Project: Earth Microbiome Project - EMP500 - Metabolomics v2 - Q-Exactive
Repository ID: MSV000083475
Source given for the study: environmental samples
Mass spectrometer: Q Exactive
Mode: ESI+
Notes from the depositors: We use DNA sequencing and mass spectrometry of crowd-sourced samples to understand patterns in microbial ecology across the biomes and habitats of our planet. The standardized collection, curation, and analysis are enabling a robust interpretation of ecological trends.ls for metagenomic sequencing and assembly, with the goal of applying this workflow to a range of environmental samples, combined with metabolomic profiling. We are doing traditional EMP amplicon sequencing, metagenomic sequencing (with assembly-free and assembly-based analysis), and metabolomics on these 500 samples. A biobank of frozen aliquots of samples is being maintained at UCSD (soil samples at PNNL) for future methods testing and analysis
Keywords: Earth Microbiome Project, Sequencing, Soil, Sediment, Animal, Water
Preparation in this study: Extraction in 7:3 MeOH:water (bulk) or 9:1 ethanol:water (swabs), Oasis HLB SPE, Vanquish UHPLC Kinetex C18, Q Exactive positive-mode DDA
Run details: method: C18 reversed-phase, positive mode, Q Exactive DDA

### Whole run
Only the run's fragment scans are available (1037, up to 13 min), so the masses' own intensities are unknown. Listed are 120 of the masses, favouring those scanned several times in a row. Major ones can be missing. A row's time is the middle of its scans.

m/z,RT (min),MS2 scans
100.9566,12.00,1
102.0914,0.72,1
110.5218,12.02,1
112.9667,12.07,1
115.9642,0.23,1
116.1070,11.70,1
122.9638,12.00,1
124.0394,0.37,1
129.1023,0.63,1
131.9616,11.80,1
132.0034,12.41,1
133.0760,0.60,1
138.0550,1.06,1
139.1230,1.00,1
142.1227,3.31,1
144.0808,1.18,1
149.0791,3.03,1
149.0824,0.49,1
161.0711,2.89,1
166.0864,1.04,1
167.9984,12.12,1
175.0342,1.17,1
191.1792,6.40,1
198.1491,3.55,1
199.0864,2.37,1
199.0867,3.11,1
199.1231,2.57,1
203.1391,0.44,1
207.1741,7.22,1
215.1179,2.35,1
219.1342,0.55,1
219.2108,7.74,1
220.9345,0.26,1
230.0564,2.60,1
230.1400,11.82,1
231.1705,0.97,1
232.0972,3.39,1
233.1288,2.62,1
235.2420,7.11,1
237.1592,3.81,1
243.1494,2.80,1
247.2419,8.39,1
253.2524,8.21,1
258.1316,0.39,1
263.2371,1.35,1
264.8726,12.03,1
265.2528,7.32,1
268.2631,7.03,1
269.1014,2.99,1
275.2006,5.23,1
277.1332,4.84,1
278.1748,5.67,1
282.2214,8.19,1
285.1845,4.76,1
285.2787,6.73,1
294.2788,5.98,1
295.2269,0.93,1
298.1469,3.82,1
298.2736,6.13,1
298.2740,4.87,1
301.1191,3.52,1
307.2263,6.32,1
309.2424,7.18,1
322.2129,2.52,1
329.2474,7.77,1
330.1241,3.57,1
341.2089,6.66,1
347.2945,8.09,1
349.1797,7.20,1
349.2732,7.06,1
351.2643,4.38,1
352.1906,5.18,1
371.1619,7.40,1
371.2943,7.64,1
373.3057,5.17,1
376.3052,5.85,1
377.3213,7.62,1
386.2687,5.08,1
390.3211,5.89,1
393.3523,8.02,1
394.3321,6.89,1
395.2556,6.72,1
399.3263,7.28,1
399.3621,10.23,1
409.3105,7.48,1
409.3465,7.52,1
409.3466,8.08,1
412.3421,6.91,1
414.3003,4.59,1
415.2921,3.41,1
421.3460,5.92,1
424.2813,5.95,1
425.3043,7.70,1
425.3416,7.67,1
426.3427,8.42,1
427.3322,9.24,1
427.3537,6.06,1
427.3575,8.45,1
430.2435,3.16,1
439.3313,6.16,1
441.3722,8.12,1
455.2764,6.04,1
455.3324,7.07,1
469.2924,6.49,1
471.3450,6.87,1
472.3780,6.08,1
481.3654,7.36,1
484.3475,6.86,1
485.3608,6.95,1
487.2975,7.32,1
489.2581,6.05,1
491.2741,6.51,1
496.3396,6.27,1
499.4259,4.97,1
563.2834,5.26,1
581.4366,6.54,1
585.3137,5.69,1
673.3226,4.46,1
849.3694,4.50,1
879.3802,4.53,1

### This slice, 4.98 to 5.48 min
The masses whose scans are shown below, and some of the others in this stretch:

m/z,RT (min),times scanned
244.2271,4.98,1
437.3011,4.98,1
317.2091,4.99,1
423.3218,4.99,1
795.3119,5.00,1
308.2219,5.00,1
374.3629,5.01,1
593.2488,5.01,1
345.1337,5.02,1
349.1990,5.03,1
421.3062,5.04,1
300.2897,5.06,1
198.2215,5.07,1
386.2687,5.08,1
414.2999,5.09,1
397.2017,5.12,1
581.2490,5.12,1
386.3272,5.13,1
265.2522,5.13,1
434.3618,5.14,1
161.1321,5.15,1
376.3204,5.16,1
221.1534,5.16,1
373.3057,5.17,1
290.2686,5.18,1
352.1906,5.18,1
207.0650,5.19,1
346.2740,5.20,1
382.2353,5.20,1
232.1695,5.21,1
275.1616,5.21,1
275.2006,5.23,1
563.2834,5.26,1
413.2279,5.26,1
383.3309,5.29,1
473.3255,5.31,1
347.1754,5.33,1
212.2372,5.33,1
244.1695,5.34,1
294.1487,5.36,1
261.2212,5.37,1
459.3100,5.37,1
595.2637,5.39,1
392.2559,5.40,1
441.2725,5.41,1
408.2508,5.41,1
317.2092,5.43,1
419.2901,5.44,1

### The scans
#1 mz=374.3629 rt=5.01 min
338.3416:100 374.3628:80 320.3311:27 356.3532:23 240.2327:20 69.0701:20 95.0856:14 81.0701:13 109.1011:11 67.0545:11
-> C22H48NO3+; most likely C22H47NO3 as [M+H]+. No structure assigned. Confidence 0.96.
Annotated peaks: 67.0545 C5H7+; 69.0701 C5H9+; 81.0701 C6H9+; 95.0856 C7H11+; 109.1011 C8H13+; 320.3311 C22H42N+; 338.3416 C22H44NO+; 356.3532 C22H46NO2+; 374.3628 precursor

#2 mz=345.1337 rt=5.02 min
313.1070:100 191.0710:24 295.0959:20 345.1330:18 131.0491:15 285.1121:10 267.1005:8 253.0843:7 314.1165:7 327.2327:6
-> Composition C19H21O6+; not identified further. Confidence 0.99.
Annotated peaks: 131.0491 C9H7O+; 191.0710 C11H11O3+; 285.1121 C17H17O4+; 295.0959 C18H15O4+; 313.1070 C18H17O5+; 345.1330 precursor

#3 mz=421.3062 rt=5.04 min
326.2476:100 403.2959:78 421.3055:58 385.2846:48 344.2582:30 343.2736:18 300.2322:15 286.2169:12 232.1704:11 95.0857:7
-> C24H41N2O4+; most likely C24H40N2O4 as [M+H]+. No structure assigned. Confidence 0.71.
Annotated peaks: 95.0857 C7H11+; 232.1704 C15H22NO+; 286.2169 C19H28NO+; 300.2322 C20H30NO+; 326.2476 C22H32NO+; 343.2736 C22H35N2O+; 344.2582 C22H34NO2+; 385.2846 C24H37N2O2+; 403.2959 C24H39N2O3+; 421.3055 precursor

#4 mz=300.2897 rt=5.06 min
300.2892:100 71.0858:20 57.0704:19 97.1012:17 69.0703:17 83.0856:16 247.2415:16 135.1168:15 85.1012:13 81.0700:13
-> Composition C18H38NO2+; not identified further. Confidence 1.00.
Annotated peaks: 57.0704 C4H9+; 69.0703 C5H9+; 71.0858 C5H11+; 81.0700 C6H9+; 83.0856 C6H11+; 85.1012 C6H13+; 97.1012 C7H13+; 135.1168 C10H15+; 247.2415 C18H31+; 300.2892 precursor

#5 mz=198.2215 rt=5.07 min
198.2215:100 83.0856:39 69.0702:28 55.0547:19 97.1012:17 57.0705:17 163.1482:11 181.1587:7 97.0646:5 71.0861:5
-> Composition C13H28N+; not identified further. Confidence 1.00.
Annotated peaks: 55.0547 C4H7+; 57.0705 C4H9+; 69.0702 C5H9+; 71.0861 C5H11+; 83.0856 C6H11+; 97.1012 C7H13+; 198.2215 precursor

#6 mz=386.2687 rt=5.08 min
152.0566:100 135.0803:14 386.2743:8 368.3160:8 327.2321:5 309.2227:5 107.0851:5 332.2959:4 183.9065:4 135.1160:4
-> Tentative composition C24H36NO3+. This scan alone may not settle the call. Some main peaks are unassigned, so the spectrum may be mixed.

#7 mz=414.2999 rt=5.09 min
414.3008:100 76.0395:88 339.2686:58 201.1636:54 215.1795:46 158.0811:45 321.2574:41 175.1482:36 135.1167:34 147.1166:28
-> Putatively Glycoursodeoxycholic acid (C26H43NO5, [M+H-2H2O]+): CC(CCC(=O)NCC(=O)O)C1CCC2C3C(O)CC4CC(O)CCC4(C)C3CCC12C.
Annotated peaks: 76.0395 C2H6NO2+; 135.1167 C10H15+; 147.1166 C11H15+; 158.0811 C7H12NO3+ (*C(C)CCC(=O)NCC(=O)O); 175.1482 C13H19+; 201.1636 C15H21+; 215.1795 C16H23+; 321.2574 C24H33+; 339.2686 C24H35O+; 414.3008 precursor

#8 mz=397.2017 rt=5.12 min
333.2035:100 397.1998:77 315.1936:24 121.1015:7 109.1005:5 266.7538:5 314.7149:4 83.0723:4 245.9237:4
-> Fragments with one fitting formula: 121.1015 C9H13+.

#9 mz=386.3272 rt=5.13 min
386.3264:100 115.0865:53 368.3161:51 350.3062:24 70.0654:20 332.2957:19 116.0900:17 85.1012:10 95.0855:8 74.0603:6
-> Tentative composition C22H44NO4+. Confidence 0.89.
Annotated peaks: 70.0654 C4H8N+; 74.0603 C3H8NO+; 85.1012 C6H13+; 95.0855 C7H11+; 332.2957 C22H38NO+; 350.3062 C22H40NO2+; 368.3161 C22H42NO3+; 386.3264 precursor

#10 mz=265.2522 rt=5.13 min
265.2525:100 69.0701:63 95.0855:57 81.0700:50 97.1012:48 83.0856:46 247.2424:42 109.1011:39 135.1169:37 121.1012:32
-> FA 18:1, C18H34O2, [M+H-H2O]+ (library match).
Annotated peaks: 69.0701 C5H9+; 81.0700 C6H9+; 83.0856 C6H11+; 95.0855 C7H11+; 97.1012 C7H13+; 109.1011 C8H13+; 121.1012 C9H13+; 135.1169 C10H15+; 247.2424 C18H31+; 265.2525 precursor

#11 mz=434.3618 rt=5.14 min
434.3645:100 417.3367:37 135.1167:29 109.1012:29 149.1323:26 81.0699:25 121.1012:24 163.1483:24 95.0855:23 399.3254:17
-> Tentative composition C27H48NO3+. Confidence 0.87.
Annotated peaks: 81.0699 C6H9+; 95.0855 C7H11+; 109.1012 C8H13+; 121.1012 C9H13+; 135.1167 C10H15+; 149.1323 C11H17+; 163.1483 C12H19+; 399.3254 C27H43O2+; 417.3367 C27H45O3+; 434.3645 precursor

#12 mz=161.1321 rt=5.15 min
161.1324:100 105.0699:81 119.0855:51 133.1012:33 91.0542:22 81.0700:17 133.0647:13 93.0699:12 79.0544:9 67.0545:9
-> Composition C12H17+; not identified further. Confidence 0.99.
Annotated peaks: 67.0545 C5H7+; 79.0544 C6H7+; 81.0700 C6H9+; 91.0542 C7H7+; 93.0699 C7H9+; 105.0699 C8H9+; 119.0855 C9H11+; 133.1012 C10H13+; 161.1324 precursor

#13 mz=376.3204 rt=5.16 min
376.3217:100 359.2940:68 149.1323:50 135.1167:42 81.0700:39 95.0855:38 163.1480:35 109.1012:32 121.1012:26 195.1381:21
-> Composition C24H42NO2+; not identified further. Confidence 1.00.
Annotated peaks: 81.0700 C6H9+; 95.0855 C7H11+; 109.1012 C8H13+; 121.1012 C9H13+; 135.1167 C10H15+; 149.1323 C11H17+; 163.1480 C12H19+; 195.1381 C12H19O2+; 359.2940 C24H39O2+; 376.3217 precursor

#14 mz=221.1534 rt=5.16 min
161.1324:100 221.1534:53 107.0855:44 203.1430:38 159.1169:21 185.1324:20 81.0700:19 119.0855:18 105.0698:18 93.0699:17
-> C14H21O2+; most likely C14H20O2 as [M+H]+. No structure assigned. Confidence 0.86.
Annotated peaks: 81.0700 C6H9+; 93.0699 C7H9+; 105.0698 C8H9+; 107.0855 C8H11+; 119.0855 C9H11+; 159.1169 C12H15+; 161.1324 C12H17+; 185.1324 C14H17+; 203.1430 C14H19O+; 221.1534 precursor

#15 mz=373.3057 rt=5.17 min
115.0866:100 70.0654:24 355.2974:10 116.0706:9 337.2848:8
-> C20H41N2O4+; most likely C20H40N2O4 as [M+H]+. No structure assigned. Confidence 0.99.
Annotated peaks: 70.0654 C4H8N+; 115.0866 C5H11N2O+; 116.0706 C5H10NO2+; 337.2848 C20H37N2O2+

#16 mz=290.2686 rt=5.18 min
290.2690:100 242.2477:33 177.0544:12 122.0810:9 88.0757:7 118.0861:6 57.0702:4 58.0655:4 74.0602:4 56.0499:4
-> Composition C16H36NO3+; not identified further. Confidence 0.91.
Annotated peaks: 56.0499 C3H6N+; 57.0702 C4H9+; 58.0655 C3H8N+; 74.0602 C3H8NO+; 88.0757 C4H10NO+; 118.0861 C5H12NO2+; 122.0810 C4H12NO3+; 242.2477 C15H32NO+; 290.2690 precursor

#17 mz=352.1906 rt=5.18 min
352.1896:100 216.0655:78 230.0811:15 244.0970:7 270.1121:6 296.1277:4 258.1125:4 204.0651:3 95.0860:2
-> Composition C22H26NO3+; not identified further. Confidence 0.99.
Annotated peaks: 216.0655 C12H10NO3+; 230.0811 C13H12NO3+; 244.0970 C14H14NO3+; 258.1125 C15H16NO3+; 270.1121 C16H16NO3+; 296.1277 C18H18NO3+; 352.1896 precursor

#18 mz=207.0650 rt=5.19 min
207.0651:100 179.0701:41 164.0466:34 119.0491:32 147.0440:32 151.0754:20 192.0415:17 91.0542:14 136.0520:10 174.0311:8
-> C11H11O4+; most likely C11H10O4 as [M+H]+. No structure assigned. Confidence 0.94.
Annotated peaks: 91.0542 C7H7+; 119.0491 C8H7O+; 136.0520 C8H8O2+•; 147.0440 C9H7O2+; 151.0754 C9H11O2+; 164.0466 C9H8O3+•; 174.0311 C10H6O3+•; 179.0701 C10H11O3+; 192.0415 C10H8O4+•; 207.0651 precursor

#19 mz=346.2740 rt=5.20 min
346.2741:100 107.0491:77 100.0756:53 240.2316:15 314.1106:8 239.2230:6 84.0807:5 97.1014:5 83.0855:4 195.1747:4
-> C22H36NO2+; most likely C22H35NO2 as [M+H]+. No structure assigned. Confidence 0.82.
Annotated peaks: 83.0855 C6H11+; 84.0807 C5H10N+; 97.1014 C7H13+; 100.0756 C5H10NO+; 107.0491 C7H7O+; 195.1747 C13H23O+; 240.2316 C15H30NO+; 346.2741 precursor
Possible structures for C22H35NO2 [M+H]+ (probability): CCC(C)CC(C)C=CCCC(=O)C(Cc1ccc(O)cc1)N(C)C: 0.45; not listed: 0.55

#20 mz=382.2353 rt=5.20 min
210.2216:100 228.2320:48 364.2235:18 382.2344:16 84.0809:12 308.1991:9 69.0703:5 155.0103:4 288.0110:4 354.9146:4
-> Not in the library, but it fragments like LPE O-16:1 offset by -56.0626 = -C4H8. (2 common, 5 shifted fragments) That gives C17H36NO6P ([M+H]+). Probably C4H8 fewer (shorter chain); the site is not known. The formula is firmer than the structure.
Annotated peaks: 69.0703 C5H9+; 84.0809 C5H10N+; 155.0103 C3H8O5P+; 210.2216 C14H28N+; 228.2320 C14H30NO+; 308.1991 C14H31NO4P+; 364.2235 C17H35NO5P+; 382.2344 precursor

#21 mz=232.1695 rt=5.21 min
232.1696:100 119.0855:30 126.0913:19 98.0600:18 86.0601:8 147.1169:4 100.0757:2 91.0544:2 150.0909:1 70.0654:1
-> Composition C15H22NO+; not identified further. Confidence 1.00.
Annotated peaks: 86.0601 C4H8NO+; 91.0544 C7H7+; 98.0600 C5H8NO+; 100.0757 C5H10NO+; 119.0855 C9H11+; 126.0913 C7H12NO+; 147.1169 C11H15+; 232.1696 precursor

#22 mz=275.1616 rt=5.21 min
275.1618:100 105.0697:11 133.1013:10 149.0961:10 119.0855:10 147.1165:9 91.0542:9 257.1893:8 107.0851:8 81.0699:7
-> Composition C15H24NaO3+; not identified further. This ion alone may not settle the call. Confidence 0.93.
Annotated peaks: 81.0699 C6H9+; 91.0542 C7H7+; 105.0697 C8H9+; 107.0851 C8H11+; 119.0855 C9H11+; 133.1013 C10H13+; 147.1165 C11H15+; 149.0961 C10H13O+; 275.1618 precursor

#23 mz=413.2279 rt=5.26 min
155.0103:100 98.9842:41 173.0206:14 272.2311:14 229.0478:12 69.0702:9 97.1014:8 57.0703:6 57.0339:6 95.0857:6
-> Tentatively the lipid LPG O-12:1 (C18H37O8P, [M+H]+). Confidence 0.81.
Annotated peaks: 57.0339 C3H5O+; 57.0703 C4H9+; 69.0702 C5H9+; 95.0857 C7H11+; 97.1014 C7H13+; 98.9842 H4O4P+; 155.0103 C3H8O5P+; 173.0206 C3H10O6P+; 229.0478 C6H14O7P+

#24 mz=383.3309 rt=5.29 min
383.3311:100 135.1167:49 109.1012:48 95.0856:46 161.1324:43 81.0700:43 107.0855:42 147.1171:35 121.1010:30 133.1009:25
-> Composition C27H43O+; not identified further. Confidence 1.00.
Annotated peaks: 81.0700 C6H9+; 95.0856 C7H11+; 107.0855 C8H11+; 109.1012 C8H13+; 121.1010 C9H13+; 133.1009 C10H13+; 135.1167 C10H15+; 147.1171 C11H15+; 161.1324 C12H17+; 383.3311 precursor
Possible structures for C27H46O3 [M+H-2H2O]+ (probability): Dihydroxycholesterol, CC(CCCC(C)C1CCC2C3CC=C4CC(O)CCC4(C)C3CCC12C)C(O)O: 0.06; CC(CCCC(C)C1CCC2C3CC=C4CC(O)CCC4(C)C3CCC12C)COO: 0.04; not listed: 0.90

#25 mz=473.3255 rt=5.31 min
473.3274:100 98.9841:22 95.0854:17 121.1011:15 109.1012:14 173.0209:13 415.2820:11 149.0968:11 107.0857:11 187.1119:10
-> Tentative composition C29H45O5+. Confidence 0.55.
Annotated peaks: 95.0854 C7H11+; 107.0857 C8H11+; 109.1012 C8H13+; 121.1011 C9H13+; 149.0968 C10H13O+; 187.1119 C13H15O+; 473.3274 precursor

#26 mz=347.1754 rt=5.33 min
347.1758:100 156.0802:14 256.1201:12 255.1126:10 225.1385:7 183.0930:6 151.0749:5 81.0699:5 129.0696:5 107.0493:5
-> Tentative composition C22H23N2O2+. Confidence 0.65.
Annotated peaks: 81.0699 C6H9+; 107.0493 C7H7O+; 129.0696 C10H9+; 151.0749 C9H11O2+; 156.0802 C11H10N+; 225.1385 C15H17N2+; 255.1126 C15H15N2O2+; 256.1201 C15H16N2O2+•; 347.1758 precursor

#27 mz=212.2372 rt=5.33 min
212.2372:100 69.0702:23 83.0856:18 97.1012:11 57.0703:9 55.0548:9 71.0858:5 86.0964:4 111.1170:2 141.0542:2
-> C14H30N+; most likely C14H29N as [M+H]+. No structure assigned. Confidence 0.91.
Annotated peaks: 55.0548 C4H7+; 57.0703 C4H9+; 69.0702 C5H9+; 71.0858 C5H11+; 83.0856 C6H11+; 86.0964 C5H12N+; 97.1012 C7H13+; 111.1170 C8H15+; 212.2372 precursor
Possible structures for C14H29N [M+H]+ (probability): 2-methyl-6-octylpiperidine, CCCCCCCCC1CCCC(C)N1: 0.50; tetradec-13-en-1-amine, C=CCCCCCCCCCCCCN: 0.06; not listed: 0.44

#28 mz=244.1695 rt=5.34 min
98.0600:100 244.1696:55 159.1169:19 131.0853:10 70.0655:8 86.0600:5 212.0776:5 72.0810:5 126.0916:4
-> Tentative composition C16H22NO+. Confidence 0.88.
Annotated peaks: 70.0655 C4H8N+; 72.0810 C4H10N+; 86.0600 C4H8NO+; 98.0600 C5H8NO+; 131.0853 C10H11+; 159.1169 C12H15+; 244.1696 precursor

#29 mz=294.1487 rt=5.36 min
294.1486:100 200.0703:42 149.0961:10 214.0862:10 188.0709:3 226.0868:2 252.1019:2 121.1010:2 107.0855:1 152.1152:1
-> C19H20NO2+; most likely C19H19NO2 as [M+H]+. No structure assigned. Confidence 0.97.
Annotated peaks: 121.1010 C9H13+; 149.0961 C10H13O+; 188.0709 C11H10NO2+; 200.0703 C12H10NO2+; 214.0862 C13H12NO2+; 226.0868 C14H12NO2+; 252.1019 C16H14NO2+; 294.1486 precursor
Possible structures for C19H19NO2 [M+H]+ (probability): Citridone A, CC1=CC2(C)Oc3c(-c4ccccc4)c[nH]c(=O)c3C2C1C: 0.13; tersone E, CC1=CC2(C)Oc3ncc(-c4ccccc4)c(O)c3C2C1C: 0.07; not listed: 0.80

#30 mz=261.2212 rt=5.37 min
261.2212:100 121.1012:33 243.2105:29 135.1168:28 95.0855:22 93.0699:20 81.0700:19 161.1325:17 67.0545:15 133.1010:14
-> Tentatively the lipid FA 18:3 (C18H30O2, [M+H-H2O]+). Confidence 0.54.
Annotated peaks: 67.0545 C5H7+; 81.0700 C6H9+; 93.0699 C7H9+; 95.0855 C7H11+; 121.1012 C9H13+; 133.1010 C10H13+; 135.1168 C10H15+; 161.1325 C12H17+; 243.2105 C18H27+; 261.2212 precursor

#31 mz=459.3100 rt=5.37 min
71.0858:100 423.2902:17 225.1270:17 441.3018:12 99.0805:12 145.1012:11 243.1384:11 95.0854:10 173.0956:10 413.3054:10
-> Composition C28H43O5+; not identified further. Confidence 0.99.
Annotated peaks: 71.0858 C5H11+; 95.0854 C7H11+; 99.0805 C6H11O+; 145.1012 C11H13+; 173.0956 C12H13O+; 225.1270 C16H17O+; 243.1384 C16H19O2+; 413.3054 C27H41O3+; 423.2902 C28H39O3+

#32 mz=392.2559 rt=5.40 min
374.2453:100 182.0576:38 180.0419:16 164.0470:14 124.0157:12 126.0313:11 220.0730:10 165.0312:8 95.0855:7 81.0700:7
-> Tentative composition C19H39NO5P+. Confidence 0.85.
Annotated peaks: 81.0700 C6H9+; 95.0855 C7H11+; 124.0157 C2H7NO3P+; 126.0313 C2H9NO3P+; 164.0470 C5H11NO3P+; 165.0312 C5H10O4P+; 180.0419 C5H11NO4P+; 182.0576 C5H13NO4P+; 220.0730 C8H15NO4P+; 374.2453 C19H37NO4P+

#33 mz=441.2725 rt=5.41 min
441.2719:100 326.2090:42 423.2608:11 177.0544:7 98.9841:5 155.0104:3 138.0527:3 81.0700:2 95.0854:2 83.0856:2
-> Tentative composition C24H38N2NaO4+. Confidence 0.64.
Annotated peaks: 81.0700 C6H9+; 83.0856 C6H11+; 95.0854 C7H11+; 138.0527 C5H9NNaO2+; 177.0544 C10H9O3+; 326.2090 C19H29NNaO2+; 423.2608 C24H36N2NaO3+; 441.2719 precursor
Possible structures for C24H38N2O4 [M+Na]+ (probability): CCCCCCCCCCCCNc1ccc(O)cc1C(=O)N1CCCC1C(=O)O (in silico): 0.10; NC1CCC(NC(=O)CC2CCC3(CC2)OOC2(O3)C3CC4CC(C3)CC2C4)CC1: 0.05; not listed: 0.85

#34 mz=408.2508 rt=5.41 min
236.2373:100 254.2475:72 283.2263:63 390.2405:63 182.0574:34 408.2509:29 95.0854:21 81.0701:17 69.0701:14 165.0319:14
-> Tentative composition C19H39NO6P+. Confidence 0.82.
Annotated peaks: 69.0701 C5H9+; 81.0701 C6H9+; 95.0854 C7H11+; 165.0319 C5H10O4P+; 182.0574 C5H13NO4P+; 236.2373 C16H30N+; 254.2475 C16H32NO+; 283.2263 C17H31O3+; 390.2405 C19H37NO5P+; 408.2509 precursor

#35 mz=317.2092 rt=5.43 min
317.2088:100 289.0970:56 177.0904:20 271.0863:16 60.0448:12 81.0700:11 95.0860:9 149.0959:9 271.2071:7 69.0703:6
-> Composition C18H30NaO3+; not identified further. This ion alone may not settle the call.

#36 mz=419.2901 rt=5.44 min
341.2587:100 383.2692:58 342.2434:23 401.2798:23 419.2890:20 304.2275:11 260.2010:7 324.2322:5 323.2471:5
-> Composition C24H39N2O4+; not identified further. Confidence 1.00.
Annotated peaks: 260.2010 C17H26NO+; 304.2275 C19H30NO2+; 323.2471 C22H31N2+; 324.2322 C22H30NO+; 341.2587 C22H33N2O+; 342.2434 C22H32NO2+; 383.2692 C24H35N2O2+; 401.2798 C24H37N2O3+; 419.2890 precursor

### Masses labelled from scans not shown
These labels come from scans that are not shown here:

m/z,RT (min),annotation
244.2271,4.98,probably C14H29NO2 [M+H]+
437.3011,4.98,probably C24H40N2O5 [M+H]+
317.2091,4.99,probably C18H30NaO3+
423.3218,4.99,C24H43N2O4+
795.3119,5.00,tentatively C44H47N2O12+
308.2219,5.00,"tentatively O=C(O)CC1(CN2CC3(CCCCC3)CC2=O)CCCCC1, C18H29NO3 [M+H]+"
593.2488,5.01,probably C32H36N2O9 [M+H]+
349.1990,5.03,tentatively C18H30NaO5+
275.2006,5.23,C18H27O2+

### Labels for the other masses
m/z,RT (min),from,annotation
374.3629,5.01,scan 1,probably C22H47NO3 [M+H]+
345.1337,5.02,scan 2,C19H21O6+
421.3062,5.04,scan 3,probably C24H40N2O4 [M+H]+
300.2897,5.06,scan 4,C18H38NO2+
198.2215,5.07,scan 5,C13H28N+
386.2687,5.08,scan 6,tentatively C24H36NO3+ (the spectrum may be mixed)
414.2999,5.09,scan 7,"putatively Glycoursodeoxycholic acid, C26H43NO5 [M+H-2H2O]+"
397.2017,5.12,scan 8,unknown
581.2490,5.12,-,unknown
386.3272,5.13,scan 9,tentatively C22H44NO4+
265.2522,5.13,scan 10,"putatively FA 18:1, C18H34O2 [M+H-H2O]+"
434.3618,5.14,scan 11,tentatively C27H48NO3+
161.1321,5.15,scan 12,C12H17+
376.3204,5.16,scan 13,C24H42NO2+
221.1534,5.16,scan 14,probably C14H20O2 [M+H]+
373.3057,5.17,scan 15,probably C20H40N2O4 [M+H]+
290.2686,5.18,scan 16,C16H36NO3+
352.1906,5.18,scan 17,C22H26NO3+
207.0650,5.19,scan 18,probably C11H10O4 [M+H]+
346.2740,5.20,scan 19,probably C22H35NO2 [M+H]+
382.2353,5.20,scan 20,probably C17H36NO6P [M+H]+
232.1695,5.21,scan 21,C15H22NO+
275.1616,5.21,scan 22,probably C15H24NaO3+
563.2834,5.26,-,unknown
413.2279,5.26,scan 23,"tentatively LPG O-12:1, C18H37O8P [M+H]+"
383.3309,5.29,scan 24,C27H43O+
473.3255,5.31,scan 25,tentatively C29H45O5+
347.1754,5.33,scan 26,tentatively C22H23N2O2+
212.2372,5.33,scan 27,probably C14H29N [M+H]+
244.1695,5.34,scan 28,tentatively C16H22NO+
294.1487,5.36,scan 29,probably C19H19NO2 [M+H]+
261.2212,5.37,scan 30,"tentatively FA 18:3, C18H30O2 [M+H-H2O]+"
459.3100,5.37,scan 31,C28H43O5+
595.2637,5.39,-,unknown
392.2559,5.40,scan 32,tentatively C19H39NO5P+
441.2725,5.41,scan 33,tentatively C24H38N2NaO4+
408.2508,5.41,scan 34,tentatively C19H39NO6P+
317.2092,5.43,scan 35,probably C18H30NaO3+
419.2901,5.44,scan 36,C24H39N2O4+